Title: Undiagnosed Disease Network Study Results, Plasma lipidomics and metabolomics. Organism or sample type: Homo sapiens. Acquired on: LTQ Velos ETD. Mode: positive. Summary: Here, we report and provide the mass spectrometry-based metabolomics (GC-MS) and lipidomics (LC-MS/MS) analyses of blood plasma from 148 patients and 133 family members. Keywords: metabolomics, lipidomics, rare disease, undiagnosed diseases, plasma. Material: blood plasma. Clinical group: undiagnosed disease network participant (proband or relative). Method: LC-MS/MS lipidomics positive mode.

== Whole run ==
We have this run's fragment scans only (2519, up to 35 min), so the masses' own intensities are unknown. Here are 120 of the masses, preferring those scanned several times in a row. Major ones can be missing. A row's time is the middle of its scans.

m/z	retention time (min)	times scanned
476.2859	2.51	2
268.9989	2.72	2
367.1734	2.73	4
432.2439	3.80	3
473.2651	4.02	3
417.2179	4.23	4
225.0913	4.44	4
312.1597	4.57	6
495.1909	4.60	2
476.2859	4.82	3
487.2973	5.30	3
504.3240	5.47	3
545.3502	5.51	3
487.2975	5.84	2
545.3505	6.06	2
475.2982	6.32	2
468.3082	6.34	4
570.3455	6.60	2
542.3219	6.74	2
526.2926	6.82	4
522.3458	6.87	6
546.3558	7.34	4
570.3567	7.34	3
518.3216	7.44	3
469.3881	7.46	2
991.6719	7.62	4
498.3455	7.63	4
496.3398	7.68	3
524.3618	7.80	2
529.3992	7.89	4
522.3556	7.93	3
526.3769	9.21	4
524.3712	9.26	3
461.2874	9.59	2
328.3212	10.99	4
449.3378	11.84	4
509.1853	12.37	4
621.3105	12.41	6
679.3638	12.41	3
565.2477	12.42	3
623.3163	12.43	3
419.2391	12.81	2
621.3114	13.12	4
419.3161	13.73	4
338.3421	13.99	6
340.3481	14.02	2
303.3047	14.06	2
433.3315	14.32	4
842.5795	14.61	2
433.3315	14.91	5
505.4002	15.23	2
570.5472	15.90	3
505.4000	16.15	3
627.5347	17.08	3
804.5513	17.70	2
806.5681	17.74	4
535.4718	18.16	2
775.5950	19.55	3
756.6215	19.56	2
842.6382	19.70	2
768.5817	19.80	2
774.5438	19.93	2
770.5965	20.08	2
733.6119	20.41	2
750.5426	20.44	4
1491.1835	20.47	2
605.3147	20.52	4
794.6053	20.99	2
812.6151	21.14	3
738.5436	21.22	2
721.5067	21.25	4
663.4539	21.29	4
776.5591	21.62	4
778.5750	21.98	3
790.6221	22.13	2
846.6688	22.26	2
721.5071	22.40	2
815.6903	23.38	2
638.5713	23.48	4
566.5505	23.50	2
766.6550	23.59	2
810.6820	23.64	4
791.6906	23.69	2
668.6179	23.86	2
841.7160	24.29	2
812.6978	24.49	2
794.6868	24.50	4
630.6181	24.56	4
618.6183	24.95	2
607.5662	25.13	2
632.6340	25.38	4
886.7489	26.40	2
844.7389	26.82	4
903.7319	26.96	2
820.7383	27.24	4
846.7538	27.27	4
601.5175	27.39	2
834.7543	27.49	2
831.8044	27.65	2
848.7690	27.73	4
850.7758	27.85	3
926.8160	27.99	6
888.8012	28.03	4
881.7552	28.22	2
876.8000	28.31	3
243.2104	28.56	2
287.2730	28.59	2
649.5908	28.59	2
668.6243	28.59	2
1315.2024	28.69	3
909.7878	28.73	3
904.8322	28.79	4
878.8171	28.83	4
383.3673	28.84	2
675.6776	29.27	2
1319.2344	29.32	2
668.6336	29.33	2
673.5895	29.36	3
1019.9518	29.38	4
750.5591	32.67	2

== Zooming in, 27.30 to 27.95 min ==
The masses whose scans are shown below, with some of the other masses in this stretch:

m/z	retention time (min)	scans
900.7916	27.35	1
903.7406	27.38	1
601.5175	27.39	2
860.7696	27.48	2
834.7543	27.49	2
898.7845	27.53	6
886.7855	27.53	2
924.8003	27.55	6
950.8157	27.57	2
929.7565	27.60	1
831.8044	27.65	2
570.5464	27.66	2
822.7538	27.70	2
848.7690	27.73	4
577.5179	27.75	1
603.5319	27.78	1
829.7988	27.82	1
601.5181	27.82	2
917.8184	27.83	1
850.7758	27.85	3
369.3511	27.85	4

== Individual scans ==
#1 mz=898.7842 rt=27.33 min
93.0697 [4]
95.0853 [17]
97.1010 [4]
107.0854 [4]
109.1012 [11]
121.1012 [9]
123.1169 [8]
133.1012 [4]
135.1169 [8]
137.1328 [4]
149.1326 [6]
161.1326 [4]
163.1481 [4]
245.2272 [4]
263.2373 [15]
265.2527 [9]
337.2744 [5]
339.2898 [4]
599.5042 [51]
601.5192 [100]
[M+NH4]+ of TG 54:5, C57H100O6 (rule-based lipid annotation).
Annotated peaks:
93.0697 = C7H9+
95.0853 = C7H11+
109.1012 = C8H13+
121.1012 = C9H13+
123.1169 = C9H15+
135.1169 = C10H15+
137.1328 = C10H17+
149.1326 = C11H17+
163.1481 = C12H19+
245.2272 = C18H29+
263.2373 = C18H31O+
265.2527 = C18H33O+
337.2744 = C21H37O3+
599.5042 = C39H67O4+
601.5192 = C39H69O4+

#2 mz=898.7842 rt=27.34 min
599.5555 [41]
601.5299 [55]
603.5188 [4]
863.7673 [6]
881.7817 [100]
Ion formula probably C57H104NO6+.
Annotated peaks:
881.7817 = C57H103NO5+•

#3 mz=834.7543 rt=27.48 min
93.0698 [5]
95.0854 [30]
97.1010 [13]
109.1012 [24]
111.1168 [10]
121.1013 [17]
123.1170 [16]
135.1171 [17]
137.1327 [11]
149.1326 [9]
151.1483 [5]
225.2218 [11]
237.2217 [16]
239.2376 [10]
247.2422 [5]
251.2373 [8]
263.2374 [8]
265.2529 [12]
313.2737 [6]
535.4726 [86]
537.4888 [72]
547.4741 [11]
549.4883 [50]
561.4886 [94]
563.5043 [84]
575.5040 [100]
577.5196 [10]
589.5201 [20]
Lipid: TG 49:2 (C52H96O6, [M+NH4]+).
Annotated peaks:
93.0698 = C7H9+
95.0854 = C7H11+
97.1010 = C7H13+
109.1012 = C8H13+
111.1168 = C8H15+
121.1013 = C9H13+
123.1170 = C9H15+
135.1171 = C10H15+
137.1327 = C10H17+
149.1326 = C11H17+
151.1483 = C11H19+
225.2218 = C15H29O+
237.2217 = C16H29O+
239.2376 = C16H31O+
247.2422 = C18H31+
251.2373 = C17H31O+
263.2374 = C18H31O+
265.2529 = C18H33O+
313.2737 = C19H37O3+
535.4726 = C34H63O4+
537.4888 = C34H65O4+
547.4741 = C35H63O4+
549.4883 = C35H65O4+
561.4886 = C36H65O4+
563.5043 = C36H67O4+
575.5040 = C37H67O4+
577.5196 = C37H69O4+
589.5201 = C38H69O4+

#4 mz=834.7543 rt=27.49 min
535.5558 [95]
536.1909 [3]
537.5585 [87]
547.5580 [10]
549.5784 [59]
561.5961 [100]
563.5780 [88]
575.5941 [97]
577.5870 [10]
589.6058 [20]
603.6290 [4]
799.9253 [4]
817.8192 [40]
Ion formula probably C52H100NO6+.

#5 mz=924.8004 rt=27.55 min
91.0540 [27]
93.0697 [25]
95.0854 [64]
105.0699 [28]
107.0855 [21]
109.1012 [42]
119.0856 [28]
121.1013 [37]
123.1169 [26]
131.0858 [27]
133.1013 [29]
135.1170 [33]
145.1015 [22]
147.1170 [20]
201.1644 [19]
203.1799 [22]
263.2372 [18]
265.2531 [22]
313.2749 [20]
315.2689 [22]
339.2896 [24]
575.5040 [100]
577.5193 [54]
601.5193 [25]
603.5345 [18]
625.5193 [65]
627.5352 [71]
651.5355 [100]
[M+NH4]+ of TG 56:6, C59H102O6 (rule-based lipid annotation).
Annotated peaks:
91.0540 = C7H7+
93.0697 = C7H9+
95.0854 = C7H11+
105.0699 = C8H9+
107.0855 = C8H11+
109.1012 = C8H13+
119.0856 = C9H11+
121.1013 = C9H13+
123.1169 = C9H15+
131.0858 = C10H11+
133.1013 = C10H13+
135.1170 = C10H15+
145.1015 = C11H13+
147.1170 = C11H15+
201.1644 = C15H21+
203.1799 = C15H23+
263.2372 = C18H31O+
265.2531 = C18H33O+
313.2749 = C19H37O3+
315.2689 = C22H35O+
339.2896 = C21H39O3+
575.5040 = C37H67O4+
577.5193 = C37H69O4+
601.5193 = C39H69O4+
603.5345 = C39H71O4+
625.5193 = C41H69O4+
627.5352 = C41H71O4+
651.5355 = C43H71O4+

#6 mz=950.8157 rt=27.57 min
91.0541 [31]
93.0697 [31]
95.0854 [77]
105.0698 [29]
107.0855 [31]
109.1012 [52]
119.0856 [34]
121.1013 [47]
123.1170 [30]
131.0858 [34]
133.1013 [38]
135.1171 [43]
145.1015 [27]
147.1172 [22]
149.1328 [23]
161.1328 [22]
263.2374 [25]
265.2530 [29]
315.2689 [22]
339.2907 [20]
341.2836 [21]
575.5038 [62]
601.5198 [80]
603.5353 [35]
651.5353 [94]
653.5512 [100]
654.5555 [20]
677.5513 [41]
triacylglycerol; TG 58:7; C61H104O6; [M+NH4]+.
Annotated peaks:
91.0541 = C7H7+
93.0697 = C7H9+
95.0854 = C7H11+
105.0698 = C8H9+
107.0855 = C8H11+
109.1012 = C8H13+
119.0856 = C9H11+
121.1013 = C9H13+
123.1170 = C9H15+
131.0858 = C10H11+
133.1013 = C10H13+
135.1171 = C10H15+
145.1015 = C11H13+
147.1172 = C11H15+
149.1328 = C11H17+
161.1328 = C12H17+
263.2374 = C18H31O+
265.2530 = C18H33O+
315.2689 = C22H35O+
339.2907 = C21H39O3+
341.2836 = C24H37O+
575.5038 = C37H67O4+
601.5198 = C39H69O4+
603.5353 = C39H71O4+
651.5353 = C43H71O4+
653.5512 = C43H73O4+
677.5513 = C45H73O4+

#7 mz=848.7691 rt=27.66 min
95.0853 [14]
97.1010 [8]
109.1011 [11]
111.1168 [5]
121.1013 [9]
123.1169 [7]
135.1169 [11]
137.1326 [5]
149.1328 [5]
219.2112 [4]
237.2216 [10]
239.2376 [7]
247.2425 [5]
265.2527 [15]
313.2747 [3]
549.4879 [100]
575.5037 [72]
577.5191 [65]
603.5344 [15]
[M+NH4]+ of TG 50:2, C53H98O6 (rule-based lipid annotation).
Annotated peaks:
95.0853 = C7H11+
97.1010 = C7H13+
109.1011 = C8H13+
111.1168 = C8H15+
121.1013 = C9H13+
123.1169 = C9H15+
135.1169 = C10H15+
137.1326 = C10H17+
149.1328 = C11H17+
237.2216 = C16H29O+
239.2376 = C16H31O+
247.2425 = C18H31+
265.2527 = C18H33O+
549.4879 = C35H65O4+
575.5037 = C37H67O4+
577.5191 = C37H69O4+
603.5344 = C39H71O4+

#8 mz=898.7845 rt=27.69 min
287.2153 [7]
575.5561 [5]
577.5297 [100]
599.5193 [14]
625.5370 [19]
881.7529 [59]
The ion is C57H104NO6+. This scan alone may not settle the call.

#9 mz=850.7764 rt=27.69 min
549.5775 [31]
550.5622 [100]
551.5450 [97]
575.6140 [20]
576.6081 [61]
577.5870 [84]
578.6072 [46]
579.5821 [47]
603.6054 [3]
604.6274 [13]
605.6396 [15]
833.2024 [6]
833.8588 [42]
Ion formula probably C53H102NO6+. The selected precursor is its M+2 isotope peak.

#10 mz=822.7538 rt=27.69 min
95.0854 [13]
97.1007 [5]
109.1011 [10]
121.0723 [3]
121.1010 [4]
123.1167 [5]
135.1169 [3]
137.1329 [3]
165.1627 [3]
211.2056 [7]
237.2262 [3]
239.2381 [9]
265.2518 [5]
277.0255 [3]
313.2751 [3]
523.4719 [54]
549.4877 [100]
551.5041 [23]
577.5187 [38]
[M+NH4]+ of TG 48:1, C51H96O6 (rule-based lipid annotation).
Annotated peaks:
95.0854 = C7H11+
97.1007 = C7H13+
109.1011 = C8H13+
123.1167 = C9H15+
211.2056 = C14H27O+
239.2381 = C16H31O+
265.2518 = C18H33O+
523.4719 = C33H63O4+
549.4877 = C35H65O4+
551.5041 = C35H67O4+
577.5187 = C37H69O4+

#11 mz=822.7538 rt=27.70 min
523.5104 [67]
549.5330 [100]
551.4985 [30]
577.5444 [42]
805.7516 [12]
The ion is C51H100NO6+.

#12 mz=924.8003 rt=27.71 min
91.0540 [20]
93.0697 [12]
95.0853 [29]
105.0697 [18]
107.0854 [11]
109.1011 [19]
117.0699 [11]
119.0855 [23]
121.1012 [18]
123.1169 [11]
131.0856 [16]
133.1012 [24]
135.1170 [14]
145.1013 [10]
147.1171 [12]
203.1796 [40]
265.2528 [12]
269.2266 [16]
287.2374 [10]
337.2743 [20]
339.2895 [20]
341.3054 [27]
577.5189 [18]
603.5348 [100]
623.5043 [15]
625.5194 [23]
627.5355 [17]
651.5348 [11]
triacylglycerol; TG 56:6; C59H102O6; [M+NH4]+.
Annotated peaks:
91.0540 = C7H7+
93.0697 = C7H9+
95.0853 = C7H11+
105.0697 = C8H9+
107.0854 = C8H11+
109.1011 = C8H13+
117.0699 = C9H9+
119.0855 = C9H11+
121.1012 = C9H13+
123.1169 = C9H15+
131.0856 = C10H11+
133.1012 = C10H13+
135.1170 = C10H15+
145.1013 = C11H13+
147.1171 = C11H15+
203.1796 = C15H23+
265.2528 = C18H33O+
269.2266 = C20H29+
287.2374 = C20H31O+
337.2743 = C21H37O3+
339.2895 = C21H39O3+
341.3054 = C21H41O3+
577.5189 = C37H69O4+
603.5348 = C39H71O4+
623.5043 = C41H67O4+
625.5194 = C41H69O4+
627.5355 = C41H71O4+
651.5348 = C43H71O4+

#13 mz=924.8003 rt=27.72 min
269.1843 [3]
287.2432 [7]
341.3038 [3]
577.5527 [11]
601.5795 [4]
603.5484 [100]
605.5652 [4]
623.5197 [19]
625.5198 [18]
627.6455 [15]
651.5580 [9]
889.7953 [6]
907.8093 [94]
Ion formula probably C59H106NO6+.
Annotated peaks:
603.5484 = C43H71O+
605.5652 = C43H73O+
625.5198 = C41H69O4+
627.6455 = C44H83O+
651.5580 = C40H75O6+

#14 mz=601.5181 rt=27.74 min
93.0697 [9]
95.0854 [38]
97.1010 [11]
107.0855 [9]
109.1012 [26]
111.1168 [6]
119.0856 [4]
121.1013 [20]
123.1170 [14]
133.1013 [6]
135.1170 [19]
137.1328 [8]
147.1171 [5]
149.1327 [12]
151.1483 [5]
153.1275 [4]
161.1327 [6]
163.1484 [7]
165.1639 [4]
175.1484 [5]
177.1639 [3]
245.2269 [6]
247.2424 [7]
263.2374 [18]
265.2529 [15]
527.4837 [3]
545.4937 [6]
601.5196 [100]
C39H69O4+; most likely C39H70O5 as [M+H-H2O]+. No structure assigned.
Annotated peaks:
93.0697 = C7H9+
95.0854 = C7H11+
97.1010 = C7H13+
107.0855 = C8H11+
109.1012 = C8H13+
111.1168 = C8H15+
119.0856 = C9H11+
121.1013 = C9H13+
123.1170 = C9H15+
133.1013 = C10H13+
135.1170 = C10H15+
137.1328 = C10H17+
147.1171 = C11H15+
149.1327 = C11H17+
151.1483 = C11H19+
153.1275 = C10H17O+
161.1327 = C12H17+
163.1484 = C12H19+
165.1639 = C12H21+
175.1484 = C13H19+
177.1639 = C13H21+
245.2269 = C18H29+
247.2424 = C18H31+
263.2374 = C18H31O+
265.2529 = C18H33O+
527.4837 = C36H63O2+ (C3H6O2 lost)
545.4937 = C36H65O3+ (C3H4O lost)
601.5196 = C39H69O4+ (precursor)

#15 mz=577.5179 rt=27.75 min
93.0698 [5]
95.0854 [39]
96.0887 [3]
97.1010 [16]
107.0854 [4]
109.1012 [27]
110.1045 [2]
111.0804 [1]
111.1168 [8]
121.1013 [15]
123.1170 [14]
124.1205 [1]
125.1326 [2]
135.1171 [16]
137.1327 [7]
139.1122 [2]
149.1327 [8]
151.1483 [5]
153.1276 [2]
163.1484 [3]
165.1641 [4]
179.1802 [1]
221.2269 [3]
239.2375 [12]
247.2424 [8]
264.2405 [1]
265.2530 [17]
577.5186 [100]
The ion is C37H69O4+. Likely class: Glycerolipids.
Annotated peaks:
93.0698 = C7H9+
95.0854 = C7H11+
97.1010 = C7H13+
107.0854 = C8H11+
109.1012 = C8H13+
111.1168 = C8H15+
121.1013 = C9H13+
123.1170 = C9H15+
125.1326 = C9H17+
135.1171 = C10H15+
137.1327 = C10H17+
139.1122 = C9H15O+
149.1327 = C11H17+
151.1483 = C11H19+
153.1276 = C10H17O+
163.1484 = C12H19+
165.1641 = C12H21+
221.2269 = C16H29+
239.2375 = C16H31O+
247.2424 = C18H31+
265.2530 = C18H33O+
577.5186 = C37H69O4+ (precursor)

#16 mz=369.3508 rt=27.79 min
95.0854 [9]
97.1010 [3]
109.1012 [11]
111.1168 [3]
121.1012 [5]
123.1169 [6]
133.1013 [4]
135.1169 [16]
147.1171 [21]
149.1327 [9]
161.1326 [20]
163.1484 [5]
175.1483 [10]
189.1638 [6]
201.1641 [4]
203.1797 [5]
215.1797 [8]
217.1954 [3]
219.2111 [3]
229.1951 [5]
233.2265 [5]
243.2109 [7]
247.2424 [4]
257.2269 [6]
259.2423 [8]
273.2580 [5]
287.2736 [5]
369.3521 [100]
The ion is C27H45+. Likely class: Steroids and steroid derivatives.
Annotated peaks:
95.0854 = C7H11+
97.1010 = C7H13+
109.1012 = C8H13+
111.1168 = C8H15+
121.1012 = C9H13+
123.1169 = C9H15+
133.1013 = C10H13+
135.1169 = C10H15+
147.1171 = C11H15+
149.1327 = C11H17+
161.1326 = C12H17+
163.1484 = C12H19+
175.1483 = C13H19+
189.1638 = C14H21+
201.1641 = C15H21+
203.1797 = C15H23+
215.1797 = C16H23+
217.1954 = C16H25+
219.2111 = C16H27+
229.1951 = C17H25+
233.2265 = C17H29+
243.2109 = C18H27+
247.2424 = C18H31+
257.2269 = C19H29+
259.2423 = C19H31+
273.2580 = C20H33+ (C7H12 lost)
287.2736 = C21H35+ (C6H10 lost)
369.3521 = C27H45+ (precursor)

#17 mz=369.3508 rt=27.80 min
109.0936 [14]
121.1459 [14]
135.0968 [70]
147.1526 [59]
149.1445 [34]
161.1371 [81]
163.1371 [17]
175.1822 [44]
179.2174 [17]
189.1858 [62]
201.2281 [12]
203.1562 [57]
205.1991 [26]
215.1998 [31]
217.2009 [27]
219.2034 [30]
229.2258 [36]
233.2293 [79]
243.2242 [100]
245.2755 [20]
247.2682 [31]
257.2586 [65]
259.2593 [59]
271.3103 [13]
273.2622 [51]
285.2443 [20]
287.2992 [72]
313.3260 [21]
Ion formula probably C27H45+. This scan alone may not settle the call. Some main peaks are unassigned, so the spectrum may be mixed.

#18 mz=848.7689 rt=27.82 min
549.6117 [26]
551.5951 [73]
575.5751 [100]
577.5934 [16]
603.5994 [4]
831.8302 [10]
Ion formula probably C53H102NO6+.
Annotated peaks:
575.5751 = C39H75O2+
577.5934 = C39H77O2+

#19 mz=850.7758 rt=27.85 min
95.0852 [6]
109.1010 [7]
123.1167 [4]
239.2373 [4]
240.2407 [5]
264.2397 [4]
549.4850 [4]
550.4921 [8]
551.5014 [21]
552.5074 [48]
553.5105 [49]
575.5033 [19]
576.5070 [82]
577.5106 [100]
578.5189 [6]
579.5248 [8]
The ion is C53H102NO6+. The selected precursor is its M+2 isotope peak.

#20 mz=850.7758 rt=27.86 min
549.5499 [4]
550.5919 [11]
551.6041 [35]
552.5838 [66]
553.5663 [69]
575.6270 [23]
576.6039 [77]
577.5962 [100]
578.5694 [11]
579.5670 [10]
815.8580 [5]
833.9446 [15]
Ion formula probably C53H102NO6+. The selected precursor is its M+2 isotope peak.

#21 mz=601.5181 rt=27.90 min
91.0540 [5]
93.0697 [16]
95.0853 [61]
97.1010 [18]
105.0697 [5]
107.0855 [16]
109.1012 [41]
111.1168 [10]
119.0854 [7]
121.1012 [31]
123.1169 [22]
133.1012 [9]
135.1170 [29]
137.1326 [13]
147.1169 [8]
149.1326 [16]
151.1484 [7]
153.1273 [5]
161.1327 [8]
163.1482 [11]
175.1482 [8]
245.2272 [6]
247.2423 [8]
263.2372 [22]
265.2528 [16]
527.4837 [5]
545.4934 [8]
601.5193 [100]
C39H69O4+; most likely C39H70O5 as [M+H-H2O]+. No structure assigned.
Annotated peaks:
91.0540 = C7H7+
93.0697 = C7H9+
95.0853 = C7H11+
97.1010 = C7H13+
105.0697 = C8H9+
107.0855 = C8H11+
109.1012 = C8H13+
111.1168 = C8H15+
119.0854 = C9H11+
121.1012 = C9H13+
123.1169 = C9H15+
133.1012 = C10H13+
135.1170 = C10H15+
137.1326 = C10H17+
147.1169 = C11H15+
149.1326 = C11H17+
151.1484 = C11H19+
153.1273 = C10H17O+
161.1327 = C12H17+
163.1482 = C12H19+
175.1482 = C13H19+
245.2272 = C18H29+
247.2423 = C18H31+
263.2372 = C18H31O+
265.2528 = C18H33O+
527.4837 = C36H63O2+ (C3H6O2 lost)
545.4934 = C36H65O3+ (C3H4O lost)
601.5193 = C39H69O4+ (precursor)

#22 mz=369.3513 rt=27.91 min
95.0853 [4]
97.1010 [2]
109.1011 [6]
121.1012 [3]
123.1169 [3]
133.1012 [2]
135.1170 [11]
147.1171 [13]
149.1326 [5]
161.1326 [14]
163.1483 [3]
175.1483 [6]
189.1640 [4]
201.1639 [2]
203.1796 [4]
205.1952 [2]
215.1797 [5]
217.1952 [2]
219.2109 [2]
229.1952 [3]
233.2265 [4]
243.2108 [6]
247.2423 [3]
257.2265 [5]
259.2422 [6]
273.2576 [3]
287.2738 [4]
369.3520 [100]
The ion is C27H45+. Likely class: Steroids and steroid derivatives.
Annotated peaks:
95.0853 = C7H11+
97.1010 = C7H13+
109.1011 = C8H13+
121.1012 = C9H13+
123.1169 = C9H15+
133.1012 = C10H13+
135.1170 = C10H15+
147.1171 = C11H15+
149.1326 = C11H17+
161.1326 = C12H17+
163.1483 = C12H19+
175.1483 = C13H19+
189.1640 = C14H21+
201.1639 = C15H21+
203.1796 = C15H23+
205.1952 = C15H25+
215.1797 = C16H23+
217.1952 = C16H25+
219.2109 = C16H27+
229.1952 = C17H25+
233.2265 = C17H29+
243.2108 = C18H27+
247.2423 = C18H31+
257.2265 = C19H29+
259.2422 = C19H31+
273.2576 = C20H33+ (C7H12 lost)
287.2738 = C21H35+ (C6H10 lost)
369.3520 = C27H45+ (precursor)

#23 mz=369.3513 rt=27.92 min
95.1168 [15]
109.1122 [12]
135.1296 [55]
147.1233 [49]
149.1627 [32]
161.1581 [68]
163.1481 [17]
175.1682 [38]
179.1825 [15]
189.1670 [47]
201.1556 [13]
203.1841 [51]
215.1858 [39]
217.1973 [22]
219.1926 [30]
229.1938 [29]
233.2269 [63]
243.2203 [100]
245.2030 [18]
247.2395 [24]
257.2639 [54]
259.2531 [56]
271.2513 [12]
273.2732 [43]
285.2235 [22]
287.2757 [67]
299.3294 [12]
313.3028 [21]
Ion formula probably C27H45+. This scan alone may not settle the call. Some main peaks are unassigned, so the spectrum may be mixed.

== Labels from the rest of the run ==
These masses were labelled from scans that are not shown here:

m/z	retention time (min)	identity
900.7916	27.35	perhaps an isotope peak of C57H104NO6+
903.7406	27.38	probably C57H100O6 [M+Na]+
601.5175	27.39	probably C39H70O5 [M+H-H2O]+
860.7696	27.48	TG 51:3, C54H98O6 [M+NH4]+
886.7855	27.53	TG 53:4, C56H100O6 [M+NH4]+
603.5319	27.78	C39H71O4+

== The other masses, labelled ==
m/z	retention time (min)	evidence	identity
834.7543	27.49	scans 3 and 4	TG 49:2, C52H96O6 [M+NH4]+
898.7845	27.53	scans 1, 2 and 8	TG 54:5, C57H100O6 [M+NH4]+
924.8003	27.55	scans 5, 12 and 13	TG 56:6, C59H102O6 [M+NH4]+
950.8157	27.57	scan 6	TG 58:7, C61H104O6 [M+NH4]+
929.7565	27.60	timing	probably [M+Na]+ of the molecule that gives 924.8003 (TG 56:6)
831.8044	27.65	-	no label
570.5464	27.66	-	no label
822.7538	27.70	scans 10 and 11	TG 48:1, C51H96O6 [M+NH4]+
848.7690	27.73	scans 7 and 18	TG 50:2, C53H98O6 [M+NH4]+
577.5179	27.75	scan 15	C37H69O4+
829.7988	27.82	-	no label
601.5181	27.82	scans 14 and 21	probably C39H70O5 [M+H-H2O]+
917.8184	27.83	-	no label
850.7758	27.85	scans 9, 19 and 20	perhaps an isotope peak of C53H102NO6+
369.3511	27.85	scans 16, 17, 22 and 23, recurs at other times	C27H45+ (perhaps background, or a peak's tail)

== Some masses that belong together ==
- At 27.55 min, 2 masses probably come from one molecule, TG 56:6 (C59H102O6): 924.8003 [M+NH4]+ and 929.7565 [M+Na]+.